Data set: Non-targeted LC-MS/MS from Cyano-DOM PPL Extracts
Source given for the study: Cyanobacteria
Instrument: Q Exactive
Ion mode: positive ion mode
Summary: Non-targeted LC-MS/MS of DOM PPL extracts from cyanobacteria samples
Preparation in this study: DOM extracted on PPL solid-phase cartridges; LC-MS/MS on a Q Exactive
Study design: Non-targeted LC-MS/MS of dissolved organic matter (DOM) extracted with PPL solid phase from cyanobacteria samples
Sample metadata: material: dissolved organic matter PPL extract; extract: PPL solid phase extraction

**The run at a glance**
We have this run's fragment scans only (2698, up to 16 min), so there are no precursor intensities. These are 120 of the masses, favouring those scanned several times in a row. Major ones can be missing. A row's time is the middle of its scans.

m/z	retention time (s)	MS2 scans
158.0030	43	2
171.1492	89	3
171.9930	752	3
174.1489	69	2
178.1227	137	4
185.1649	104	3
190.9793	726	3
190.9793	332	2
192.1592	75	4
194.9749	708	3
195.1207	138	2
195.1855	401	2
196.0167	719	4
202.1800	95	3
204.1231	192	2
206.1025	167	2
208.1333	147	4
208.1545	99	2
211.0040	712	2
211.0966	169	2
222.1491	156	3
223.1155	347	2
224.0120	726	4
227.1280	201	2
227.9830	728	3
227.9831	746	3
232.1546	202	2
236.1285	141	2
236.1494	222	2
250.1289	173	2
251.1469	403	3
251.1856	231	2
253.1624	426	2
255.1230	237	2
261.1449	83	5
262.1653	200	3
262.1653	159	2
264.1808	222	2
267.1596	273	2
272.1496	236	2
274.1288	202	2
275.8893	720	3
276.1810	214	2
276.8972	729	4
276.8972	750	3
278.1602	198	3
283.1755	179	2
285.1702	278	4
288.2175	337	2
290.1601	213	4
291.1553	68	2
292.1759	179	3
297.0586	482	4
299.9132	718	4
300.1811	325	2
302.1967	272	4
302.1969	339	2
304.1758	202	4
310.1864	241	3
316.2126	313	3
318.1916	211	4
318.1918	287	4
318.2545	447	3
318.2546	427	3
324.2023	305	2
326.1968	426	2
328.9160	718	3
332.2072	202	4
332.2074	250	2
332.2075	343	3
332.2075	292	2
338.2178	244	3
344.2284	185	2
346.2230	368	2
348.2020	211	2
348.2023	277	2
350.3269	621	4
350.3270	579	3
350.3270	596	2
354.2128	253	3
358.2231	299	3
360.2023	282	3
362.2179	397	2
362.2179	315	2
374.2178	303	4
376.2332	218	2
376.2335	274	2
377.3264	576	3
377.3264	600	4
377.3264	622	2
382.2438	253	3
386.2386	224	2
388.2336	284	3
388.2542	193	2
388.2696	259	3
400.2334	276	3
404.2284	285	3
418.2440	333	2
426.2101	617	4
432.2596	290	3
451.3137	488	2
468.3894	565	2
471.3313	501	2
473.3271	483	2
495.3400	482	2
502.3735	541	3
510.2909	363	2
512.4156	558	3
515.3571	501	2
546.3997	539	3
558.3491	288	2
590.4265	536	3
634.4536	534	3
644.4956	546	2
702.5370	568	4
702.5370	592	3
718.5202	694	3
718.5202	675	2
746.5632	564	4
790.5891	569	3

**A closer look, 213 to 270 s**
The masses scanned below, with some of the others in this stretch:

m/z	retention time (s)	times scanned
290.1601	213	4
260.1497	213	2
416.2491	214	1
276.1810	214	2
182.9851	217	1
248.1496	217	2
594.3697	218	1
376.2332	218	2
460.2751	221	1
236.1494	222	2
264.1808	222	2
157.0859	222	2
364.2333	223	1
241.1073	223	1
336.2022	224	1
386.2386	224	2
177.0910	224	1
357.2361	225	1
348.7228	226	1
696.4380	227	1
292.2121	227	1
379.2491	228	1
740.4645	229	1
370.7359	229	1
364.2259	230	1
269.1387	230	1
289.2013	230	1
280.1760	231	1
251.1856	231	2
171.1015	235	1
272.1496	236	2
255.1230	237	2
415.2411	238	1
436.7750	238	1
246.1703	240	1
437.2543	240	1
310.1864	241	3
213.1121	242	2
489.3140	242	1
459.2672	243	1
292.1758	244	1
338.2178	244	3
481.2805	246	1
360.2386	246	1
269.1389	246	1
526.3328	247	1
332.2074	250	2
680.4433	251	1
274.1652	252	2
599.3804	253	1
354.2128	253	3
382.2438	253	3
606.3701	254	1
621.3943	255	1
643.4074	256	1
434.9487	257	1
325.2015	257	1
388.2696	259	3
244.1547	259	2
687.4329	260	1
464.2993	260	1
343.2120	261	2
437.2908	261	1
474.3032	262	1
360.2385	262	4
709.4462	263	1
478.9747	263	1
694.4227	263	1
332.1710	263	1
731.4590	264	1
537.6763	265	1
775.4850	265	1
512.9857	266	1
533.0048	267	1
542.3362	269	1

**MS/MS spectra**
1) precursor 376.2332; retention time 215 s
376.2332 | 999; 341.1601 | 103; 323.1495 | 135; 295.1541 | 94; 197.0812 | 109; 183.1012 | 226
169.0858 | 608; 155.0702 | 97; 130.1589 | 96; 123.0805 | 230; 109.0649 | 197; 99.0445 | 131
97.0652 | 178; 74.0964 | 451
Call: Best ion formula, uncertain: C18H34NO7+. Estimated probability 0.76.

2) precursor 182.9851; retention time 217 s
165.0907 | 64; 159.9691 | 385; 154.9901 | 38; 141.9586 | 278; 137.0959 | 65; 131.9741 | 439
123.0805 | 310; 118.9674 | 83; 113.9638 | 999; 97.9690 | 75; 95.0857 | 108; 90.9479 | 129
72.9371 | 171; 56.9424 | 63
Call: Probably not a sample metabolite as such: iron adduct ion, FeC5H7N2O2+. This scan alone may not settle the call. Estimated probability 0.87.

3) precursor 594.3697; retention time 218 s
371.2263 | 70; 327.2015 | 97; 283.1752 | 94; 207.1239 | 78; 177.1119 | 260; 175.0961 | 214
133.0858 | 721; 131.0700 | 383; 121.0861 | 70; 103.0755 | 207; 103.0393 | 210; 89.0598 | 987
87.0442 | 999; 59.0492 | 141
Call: Ion C25H56NO14+, likely [M+NH4]+ of C25H52O14; structure open. Estimated probability 0.81.

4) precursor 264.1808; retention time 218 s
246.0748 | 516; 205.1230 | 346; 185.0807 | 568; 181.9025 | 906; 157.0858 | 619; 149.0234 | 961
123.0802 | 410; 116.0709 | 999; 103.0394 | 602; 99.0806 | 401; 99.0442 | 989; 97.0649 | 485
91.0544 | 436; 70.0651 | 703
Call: Ion formula C12H26NO5+; adduct and structure open. This scan alone may not settle the call. Estimated probability 0.90.

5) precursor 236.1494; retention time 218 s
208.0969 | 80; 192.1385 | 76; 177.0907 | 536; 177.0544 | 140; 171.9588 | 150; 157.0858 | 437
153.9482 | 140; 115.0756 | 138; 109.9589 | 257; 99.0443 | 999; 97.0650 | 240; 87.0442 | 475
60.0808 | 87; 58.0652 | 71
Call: Best ion formula, uncertain: C10H22NO5+. This spectrum alone may not be enough to confirm it. Estimated probability 0.65.

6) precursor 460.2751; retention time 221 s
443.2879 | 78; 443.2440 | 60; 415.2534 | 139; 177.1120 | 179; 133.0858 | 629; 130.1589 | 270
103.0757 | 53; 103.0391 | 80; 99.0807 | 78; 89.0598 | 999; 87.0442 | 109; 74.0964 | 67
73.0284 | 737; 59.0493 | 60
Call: Losses from the precursor: CH3NO to 415.2534. Best ion formula, uncertain: C19H42NO11+. Estimated probability 0.68.

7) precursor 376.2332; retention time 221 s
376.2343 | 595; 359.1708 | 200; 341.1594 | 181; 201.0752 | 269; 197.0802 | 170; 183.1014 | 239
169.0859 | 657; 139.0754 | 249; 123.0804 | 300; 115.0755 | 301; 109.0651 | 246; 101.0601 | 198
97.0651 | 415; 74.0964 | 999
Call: Best ion formula, uncertain: C18H34NO7+. Estimated probability 0.76.

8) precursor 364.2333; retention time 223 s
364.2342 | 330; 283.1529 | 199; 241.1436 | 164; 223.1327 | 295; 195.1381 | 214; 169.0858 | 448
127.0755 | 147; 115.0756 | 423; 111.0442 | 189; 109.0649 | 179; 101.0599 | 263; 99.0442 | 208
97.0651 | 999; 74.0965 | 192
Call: Ion C17H34NO7+, likely [M+NH4]+ of C17H30O7; structure open. Estimated probability 0.87.

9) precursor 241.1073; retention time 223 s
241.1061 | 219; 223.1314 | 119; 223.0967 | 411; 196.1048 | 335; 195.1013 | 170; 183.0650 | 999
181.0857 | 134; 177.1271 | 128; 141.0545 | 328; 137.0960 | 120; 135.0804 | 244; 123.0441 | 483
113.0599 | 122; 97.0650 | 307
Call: Ion C12H17O5+, likely [M+H]+ of C12H16O5; structure open. Estimated probability 0.96.

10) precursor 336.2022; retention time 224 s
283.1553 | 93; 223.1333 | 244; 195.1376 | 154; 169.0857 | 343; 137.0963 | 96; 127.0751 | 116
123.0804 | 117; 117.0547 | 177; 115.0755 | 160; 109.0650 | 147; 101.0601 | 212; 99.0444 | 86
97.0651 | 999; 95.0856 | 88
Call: Ion C15H30NO7+, likely [M+NH4]+ of C15H26O7; structure open. Estimated probability 0.79.

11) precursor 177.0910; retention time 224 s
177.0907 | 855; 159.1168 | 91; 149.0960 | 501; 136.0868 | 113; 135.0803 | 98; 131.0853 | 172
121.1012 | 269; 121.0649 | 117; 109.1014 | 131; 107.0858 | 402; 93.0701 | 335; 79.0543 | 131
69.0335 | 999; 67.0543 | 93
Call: Ion formula C11H13O2+; adduct and structure open. Estimated probability 1.00.

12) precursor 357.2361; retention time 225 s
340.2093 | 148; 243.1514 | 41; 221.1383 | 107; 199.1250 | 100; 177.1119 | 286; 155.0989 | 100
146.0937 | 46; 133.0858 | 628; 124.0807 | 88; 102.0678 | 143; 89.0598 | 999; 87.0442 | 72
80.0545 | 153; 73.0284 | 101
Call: Losses from the precursor: NH3 to 340.2093. By mass alone: 89.0598 C4H9O2+, 87.0442 C4H7O2+, 73.0284 C3H5O2+. No confident formula. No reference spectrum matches.

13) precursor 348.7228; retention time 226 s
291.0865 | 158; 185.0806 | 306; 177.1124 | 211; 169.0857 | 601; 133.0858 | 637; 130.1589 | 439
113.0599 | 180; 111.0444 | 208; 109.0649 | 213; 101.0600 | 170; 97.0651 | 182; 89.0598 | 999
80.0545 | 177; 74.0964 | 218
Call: By mass alone: 130.1589 C8H20N+, 101.0600 C5H9O2+, 89.0598 C4H9O2+, 74.0964 C4H12N+. No confident formula. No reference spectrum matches.

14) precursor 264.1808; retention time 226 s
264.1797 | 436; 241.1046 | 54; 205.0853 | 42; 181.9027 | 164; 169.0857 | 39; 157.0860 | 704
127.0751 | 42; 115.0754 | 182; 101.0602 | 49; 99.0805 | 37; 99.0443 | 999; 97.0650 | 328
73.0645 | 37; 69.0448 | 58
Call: Ion C12H26NO5+, likely [M+NH4]+ of C12H22O5; structure open. This scan alone may not settle the call. Estimated probability 0.82.

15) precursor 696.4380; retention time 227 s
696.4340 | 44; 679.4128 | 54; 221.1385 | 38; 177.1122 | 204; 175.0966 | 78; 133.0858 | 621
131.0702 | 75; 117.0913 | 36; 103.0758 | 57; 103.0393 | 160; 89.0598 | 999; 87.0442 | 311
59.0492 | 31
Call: [M+NH4]+ of C30H62O16, probably HO-PEG15-OH, OCCOCCOCCOCCOCCOCCOCCOCCOCCOCCOCCOCCOCCOCCOCCO. Estimated probability 0.87. Likely class: Organooxygen compounds.
Candidates for C30H62O16 [M+NH4]+, with the chance of each: HO-PEG15-OH, OCCOCCOCCOCCOCCOCCOCCOCCOCCOCCOCCOCCOCCOCCOCCO (87%); not listed (13%)

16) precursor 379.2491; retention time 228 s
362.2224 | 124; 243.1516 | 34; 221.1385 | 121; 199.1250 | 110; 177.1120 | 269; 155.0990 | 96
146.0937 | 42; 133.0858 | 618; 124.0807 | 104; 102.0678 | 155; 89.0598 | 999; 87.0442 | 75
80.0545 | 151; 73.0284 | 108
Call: Best ion formula, uncertain: C22H35O5+. Estimated probability 0.74.

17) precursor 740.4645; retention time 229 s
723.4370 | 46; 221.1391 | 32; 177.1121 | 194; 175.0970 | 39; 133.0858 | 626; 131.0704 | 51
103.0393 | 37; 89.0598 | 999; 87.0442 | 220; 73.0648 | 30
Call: [M+NH4]+ of C32H66O17, probably HO-PEG16-OH, OCCOCCOCCOCCOCCOCCOCCOCCOCCOCCOCCOCCOCCOCCOCCOCCO. Estimated probability 0.83. Likely class: Organooxygen compounds.
Candidates for C32H66O17 [M+NH4]+, with the chance of each: HO-PEG16-OH, OCCOCCOCCOCCOCCOCCOCCOCCOCCOCCOCCOCCOCCOCCOCCOCCO (83%); not listed (17%)

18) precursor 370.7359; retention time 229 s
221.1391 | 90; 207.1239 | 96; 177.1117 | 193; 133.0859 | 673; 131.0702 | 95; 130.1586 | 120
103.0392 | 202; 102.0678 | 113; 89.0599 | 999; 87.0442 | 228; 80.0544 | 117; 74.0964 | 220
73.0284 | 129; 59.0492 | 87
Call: By mass alone: 103.0392 C4H7O3+, 89.0599 C4H9O2+, 87.0442 C4H7O2+, 74.0964 C4H12N+, 73.0284 C3H5O2+. No confident formula. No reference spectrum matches.

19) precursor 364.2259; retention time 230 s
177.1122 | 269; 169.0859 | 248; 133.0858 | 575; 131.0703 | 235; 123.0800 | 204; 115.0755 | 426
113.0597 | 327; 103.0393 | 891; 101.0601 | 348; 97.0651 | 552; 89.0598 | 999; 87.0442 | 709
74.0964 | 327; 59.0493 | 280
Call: By mass alone: 103.0393 C4H7O3+, 101.0601 C5H9O2+, 89.0598 C4H9O2+, 87.0442 C4H7O2+, 74.0964 C4H12N+. No confident formula. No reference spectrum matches.

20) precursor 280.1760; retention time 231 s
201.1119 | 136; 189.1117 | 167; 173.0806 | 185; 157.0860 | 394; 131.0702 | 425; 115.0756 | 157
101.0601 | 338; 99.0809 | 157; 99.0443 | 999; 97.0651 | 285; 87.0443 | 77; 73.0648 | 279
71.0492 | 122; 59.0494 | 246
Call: Losses from the precursor: C3H9NO2 to 189.1117. Best ion formula, uncertain: C12H26NO6+. This ion alone may not settle the call. Estimated probability 0.76.

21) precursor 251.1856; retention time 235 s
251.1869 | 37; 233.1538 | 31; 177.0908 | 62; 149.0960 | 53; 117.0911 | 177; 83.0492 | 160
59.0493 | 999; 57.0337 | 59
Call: Tentatively Tetrapropylene glycol, CC(O)COC(C)COC(C)COC(C)CO (C12H26O5, [M+H]+). Estimated probability 0.51. Likely class: Organooxygen compounds.
Candidates for C12H26O5 [M+H]+, with the chance of each: Tetrapropylene glycol, CC(O)COC(C)COC(C)COC(C)CO (51%); CC(O)COCC(C)OC(C)COCC(C)O (7%); 1-[2-[2-(2-hydroxypropoxy)propoxy]propoxy]propan-2-ol, CC(O)COCC(C)OCC(C)OCC(C)O (6%); 3-[3-[3-(3-hydroxypropoxy)propoxy]propoxy]propan-1-ol, OCCCOCCCOCCCOCCCO (4%); not listed (32%)

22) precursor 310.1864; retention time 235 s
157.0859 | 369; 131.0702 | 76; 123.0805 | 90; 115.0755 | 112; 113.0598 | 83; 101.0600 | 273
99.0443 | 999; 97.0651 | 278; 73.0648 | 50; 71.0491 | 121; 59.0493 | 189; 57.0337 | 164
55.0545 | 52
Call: Best ion formula, uncertain: C13H28NO7+. Estimated probability 0.65.

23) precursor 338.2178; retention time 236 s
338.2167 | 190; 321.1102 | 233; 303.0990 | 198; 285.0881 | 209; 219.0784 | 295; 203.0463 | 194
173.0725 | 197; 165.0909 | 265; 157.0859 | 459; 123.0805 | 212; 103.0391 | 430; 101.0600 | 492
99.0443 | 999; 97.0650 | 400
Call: By mass alone: 103.0391 C4H7O3+. Candidate ion formulas, none certain: C15H32NO7+, score 0.28. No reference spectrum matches.

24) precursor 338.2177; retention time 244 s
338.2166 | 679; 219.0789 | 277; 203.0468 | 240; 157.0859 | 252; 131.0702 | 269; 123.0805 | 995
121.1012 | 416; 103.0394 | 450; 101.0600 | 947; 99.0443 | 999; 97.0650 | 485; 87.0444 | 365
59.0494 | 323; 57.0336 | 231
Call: By mass alone: 121.1012 C9H13+, 103.0394 C4H7O3+, 87.0444 C4H7O2+, 59.0494 C3H7O+, 57.0336 C3H5O+. Candidate ion formulas, none certain: C15H32NO7+, score 0.47. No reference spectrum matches.

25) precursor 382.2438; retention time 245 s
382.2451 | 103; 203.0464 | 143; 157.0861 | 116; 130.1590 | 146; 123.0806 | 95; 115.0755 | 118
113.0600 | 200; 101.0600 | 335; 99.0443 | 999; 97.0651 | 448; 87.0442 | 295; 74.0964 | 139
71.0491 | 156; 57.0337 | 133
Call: Ion C17H36NO8+, likely [M+NH4]+ of C17H32O8; structure open. Estimated probability 0.83.

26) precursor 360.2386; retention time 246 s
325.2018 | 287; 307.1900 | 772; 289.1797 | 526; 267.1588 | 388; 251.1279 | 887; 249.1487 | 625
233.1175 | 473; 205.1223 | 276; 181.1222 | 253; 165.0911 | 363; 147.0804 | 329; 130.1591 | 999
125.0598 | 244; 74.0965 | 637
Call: Losses from the precursor: H2O + NH3 to 325.2018. Best ion formula, uncertain: C18H34NO6+. Estimated probability 0.81.

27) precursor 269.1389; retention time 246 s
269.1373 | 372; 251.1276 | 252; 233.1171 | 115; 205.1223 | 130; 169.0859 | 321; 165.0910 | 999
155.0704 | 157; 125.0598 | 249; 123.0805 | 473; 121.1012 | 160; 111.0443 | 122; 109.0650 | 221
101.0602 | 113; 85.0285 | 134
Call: Losses from the precursor: H2O to 251.1276, 2 H2O to 233.1171, CH2O2 + H2O to 205.1223, C6H10O4 to 123.0805. Ion formula C14H21O5+; adduct and structure open. This scan alone may not settle the call. Estimated probability 0.96.

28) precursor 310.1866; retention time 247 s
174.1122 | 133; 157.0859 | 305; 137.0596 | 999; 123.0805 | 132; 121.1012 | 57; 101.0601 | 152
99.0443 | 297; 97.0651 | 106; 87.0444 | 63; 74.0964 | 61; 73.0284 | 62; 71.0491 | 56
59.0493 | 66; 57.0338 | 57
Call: Ion C13H28NO7+, likely [M+NH4]+ of C13H24O7; structure open. Estimated probability 0.86.

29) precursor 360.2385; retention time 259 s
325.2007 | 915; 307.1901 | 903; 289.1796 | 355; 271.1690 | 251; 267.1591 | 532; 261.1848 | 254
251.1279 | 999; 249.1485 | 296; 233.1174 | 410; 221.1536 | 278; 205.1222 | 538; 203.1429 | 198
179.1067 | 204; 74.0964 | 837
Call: Losses from the precursor: H2O + NH3 to 325.2007. Ion formula C18H34NO6+; adduct and structure open. Estimated probability 0.99.

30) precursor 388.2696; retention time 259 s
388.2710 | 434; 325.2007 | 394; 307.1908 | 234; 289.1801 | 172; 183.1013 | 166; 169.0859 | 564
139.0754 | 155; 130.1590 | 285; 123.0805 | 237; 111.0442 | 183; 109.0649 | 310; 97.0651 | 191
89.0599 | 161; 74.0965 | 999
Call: Best ion formula, uncertain: C20H38NO6+. This scan alone may not settle the call. Estimated probability 0.78.

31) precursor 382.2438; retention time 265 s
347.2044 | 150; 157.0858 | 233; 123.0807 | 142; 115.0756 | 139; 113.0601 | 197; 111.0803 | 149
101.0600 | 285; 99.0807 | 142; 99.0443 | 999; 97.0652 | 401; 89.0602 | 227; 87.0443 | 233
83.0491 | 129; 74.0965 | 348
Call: Best ion formula, uncertain: C17H36NO8+. Estimated probability 0.84.

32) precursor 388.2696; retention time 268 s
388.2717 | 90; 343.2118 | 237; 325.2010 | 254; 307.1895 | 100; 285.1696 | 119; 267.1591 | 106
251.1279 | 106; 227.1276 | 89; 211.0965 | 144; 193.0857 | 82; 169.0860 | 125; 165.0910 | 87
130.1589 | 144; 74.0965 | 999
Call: Losses from the precursor: C2H7N to 343.2118. Best ion formula, uncertain: C20H38NO6+. This spectrum alone may not be enough to confirm it. Estimated probability 0.55.

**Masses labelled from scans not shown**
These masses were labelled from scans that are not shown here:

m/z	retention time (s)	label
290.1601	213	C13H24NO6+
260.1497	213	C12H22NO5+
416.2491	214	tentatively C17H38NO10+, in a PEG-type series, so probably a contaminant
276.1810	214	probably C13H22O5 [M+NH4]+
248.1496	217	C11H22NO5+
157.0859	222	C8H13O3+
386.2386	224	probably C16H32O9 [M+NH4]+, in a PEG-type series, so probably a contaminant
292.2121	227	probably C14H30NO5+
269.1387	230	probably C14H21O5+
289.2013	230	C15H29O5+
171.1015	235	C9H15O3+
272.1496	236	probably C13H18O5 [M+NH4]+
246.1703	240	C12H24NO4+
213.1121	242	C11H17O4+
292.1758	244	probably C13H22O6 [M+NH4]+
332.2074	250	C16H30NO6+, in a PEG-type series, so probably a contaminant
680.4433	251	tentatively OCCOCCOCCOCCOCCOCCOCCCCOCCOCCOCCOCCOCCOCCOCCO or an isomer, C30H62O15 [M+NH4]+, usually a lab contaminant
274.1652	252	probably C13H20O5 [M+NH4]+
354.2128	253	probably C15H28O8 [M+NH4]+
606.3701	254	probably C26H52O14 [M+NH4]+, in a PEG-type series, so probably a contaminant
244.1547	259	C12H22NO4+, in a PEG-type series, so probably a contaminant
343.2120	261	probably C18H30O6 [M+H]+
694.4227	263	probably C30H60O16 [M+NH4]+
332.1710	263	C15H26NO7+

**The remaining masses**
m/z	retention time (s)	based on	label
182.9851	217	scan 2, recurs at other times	probably an iron adduct ion (perhaps background, or a peak's tail)
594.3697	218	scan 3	probably C25H52O14 [M+NH4]+, in a PEG-type series, so probably a contaminant
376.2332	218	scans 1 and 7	tentatively C18H34NO7+
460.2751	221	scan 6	tentatively C19H42NO11+, in a PEG-type series, so probably a contaminant
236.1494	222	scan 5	tentatively C10H22NO5+
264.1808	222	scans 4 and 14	probably C12H22O5 [M+NH4]+
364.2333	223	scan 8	probably C17H30O7 [M+NH4]+
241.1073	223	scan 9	probably C12H16O5 [M+H]+
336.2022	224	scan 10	probably C15H26O7 [M+NH4]+
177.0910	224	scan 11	C11H13O2+
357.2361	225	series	probably an ethoxylated polymer, in a series 44.026 Da apart in neutral mass
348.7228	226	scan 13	unassigned
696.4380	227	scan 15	likely HO-PEG15-OH, C30H62O16 [M+NH4]+, usually a lab contaminant
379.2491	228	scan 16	tentatively C22H35O5+, in a PEG-type series, so probably a contaminant
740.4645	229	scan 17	likely HO-PEG16-OH, C32H66O17 [M+NH4]+, usually a lab contaminant
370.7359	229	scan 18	unassigned
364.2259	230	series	probably an ethoxylated polymer, in a series 44.026 Da apart in neutral mass
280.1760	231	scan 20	tentatively C12H26NO6+
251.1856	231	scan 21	tentatively Tetrapropylene glycol, C12H26O5 [M+H]+, usually a lab contaminant
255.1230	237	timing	probably [M+H]+ of the molecule that gives 272.1496 (C13H18O5)
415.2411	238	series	probably an ethoxylated polymer, in a series 44.026 Da apart in neutral mass
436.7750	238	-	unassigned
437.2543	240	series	probably an ethoxylated polymer, in a series 44.026 Da apart in neutral mass
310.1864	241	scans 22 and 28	probably C13H24O7 [M+NH4]+
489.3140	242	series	probably an ethoxylated polymer, in a series 44.026 Da apart in neutral mass
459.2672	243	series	probably an ethoxylated polymer, in a series 44.026 Da apart in neutral mass
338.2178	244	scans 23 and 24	unassigned
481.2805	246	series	probably an ethoxylated polymer, in a series 44.026 Da apart in neutral mass
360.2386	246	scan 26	tentatively C18H34NO6+
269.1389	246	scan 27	probably C14H21O5+
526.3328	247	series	probably an ethoxylated polymer, in a series 44.026 Da apart in neutral mass
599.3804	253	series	probably an ethoxylated polymer, in a series 44.026 Da apart in neutral mass
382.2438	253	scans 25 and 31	probably C17H32O8 [M+NH4]+
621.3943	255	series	probably an ethoxylated polymer, in a series 44.026 Da apart in neutral mass
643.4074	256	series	probably an ethoxylated polymer, in a series 44.026 Da apart in neutral mass
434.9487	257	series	probably an ethoxylated polymer, in a series 44.026 Da apart in neutral mass
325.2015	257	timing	probably [M+H-H2O]+ of the molecule that gives 343.2120 (C18H30O6)
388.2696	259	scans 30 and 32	tentatively C20H38NO6+
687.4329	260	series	probably an ethoxylated polymer, in a series 44.026 Da apart in neutral mass
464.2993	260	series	probably an ethoxylated polymer, in a series 44.026 Da apart in neutral mass
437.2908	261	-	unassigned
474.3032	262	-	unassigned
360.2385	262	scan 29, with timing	probably [M+NH4]+ of the molecule that gives 343.2120 (C18H30O6)
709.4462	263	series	probably an ethoxylated polymer, in a series 44.026 Da apart in neutral mass
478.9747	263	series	probably an ethoxylated polymer, in a series 44.026 Da apart in neutral mass
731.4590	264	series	probably an ethoxylated polymer, in a series 44.026 Da apart in neutral mass
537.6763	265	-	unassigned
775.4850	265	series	probably an ethoxylated polymer, in a series 44.026 Da apart in neutral mass
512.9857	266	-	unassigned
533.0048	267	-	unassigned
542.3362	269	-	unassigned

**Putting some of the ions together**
- At 236 s, 2 masses probably come from one molecule, C13H18O5: 272.1496 [M+NH4]+ and 255.1230 [M+H]+.
- At 261 s, 3 masses probably come from one molecule, C18H30O6: 343.2120 [M+H]+, 360.2385 [M+NH4]+ and 325.2015 [M+H-H2O]+.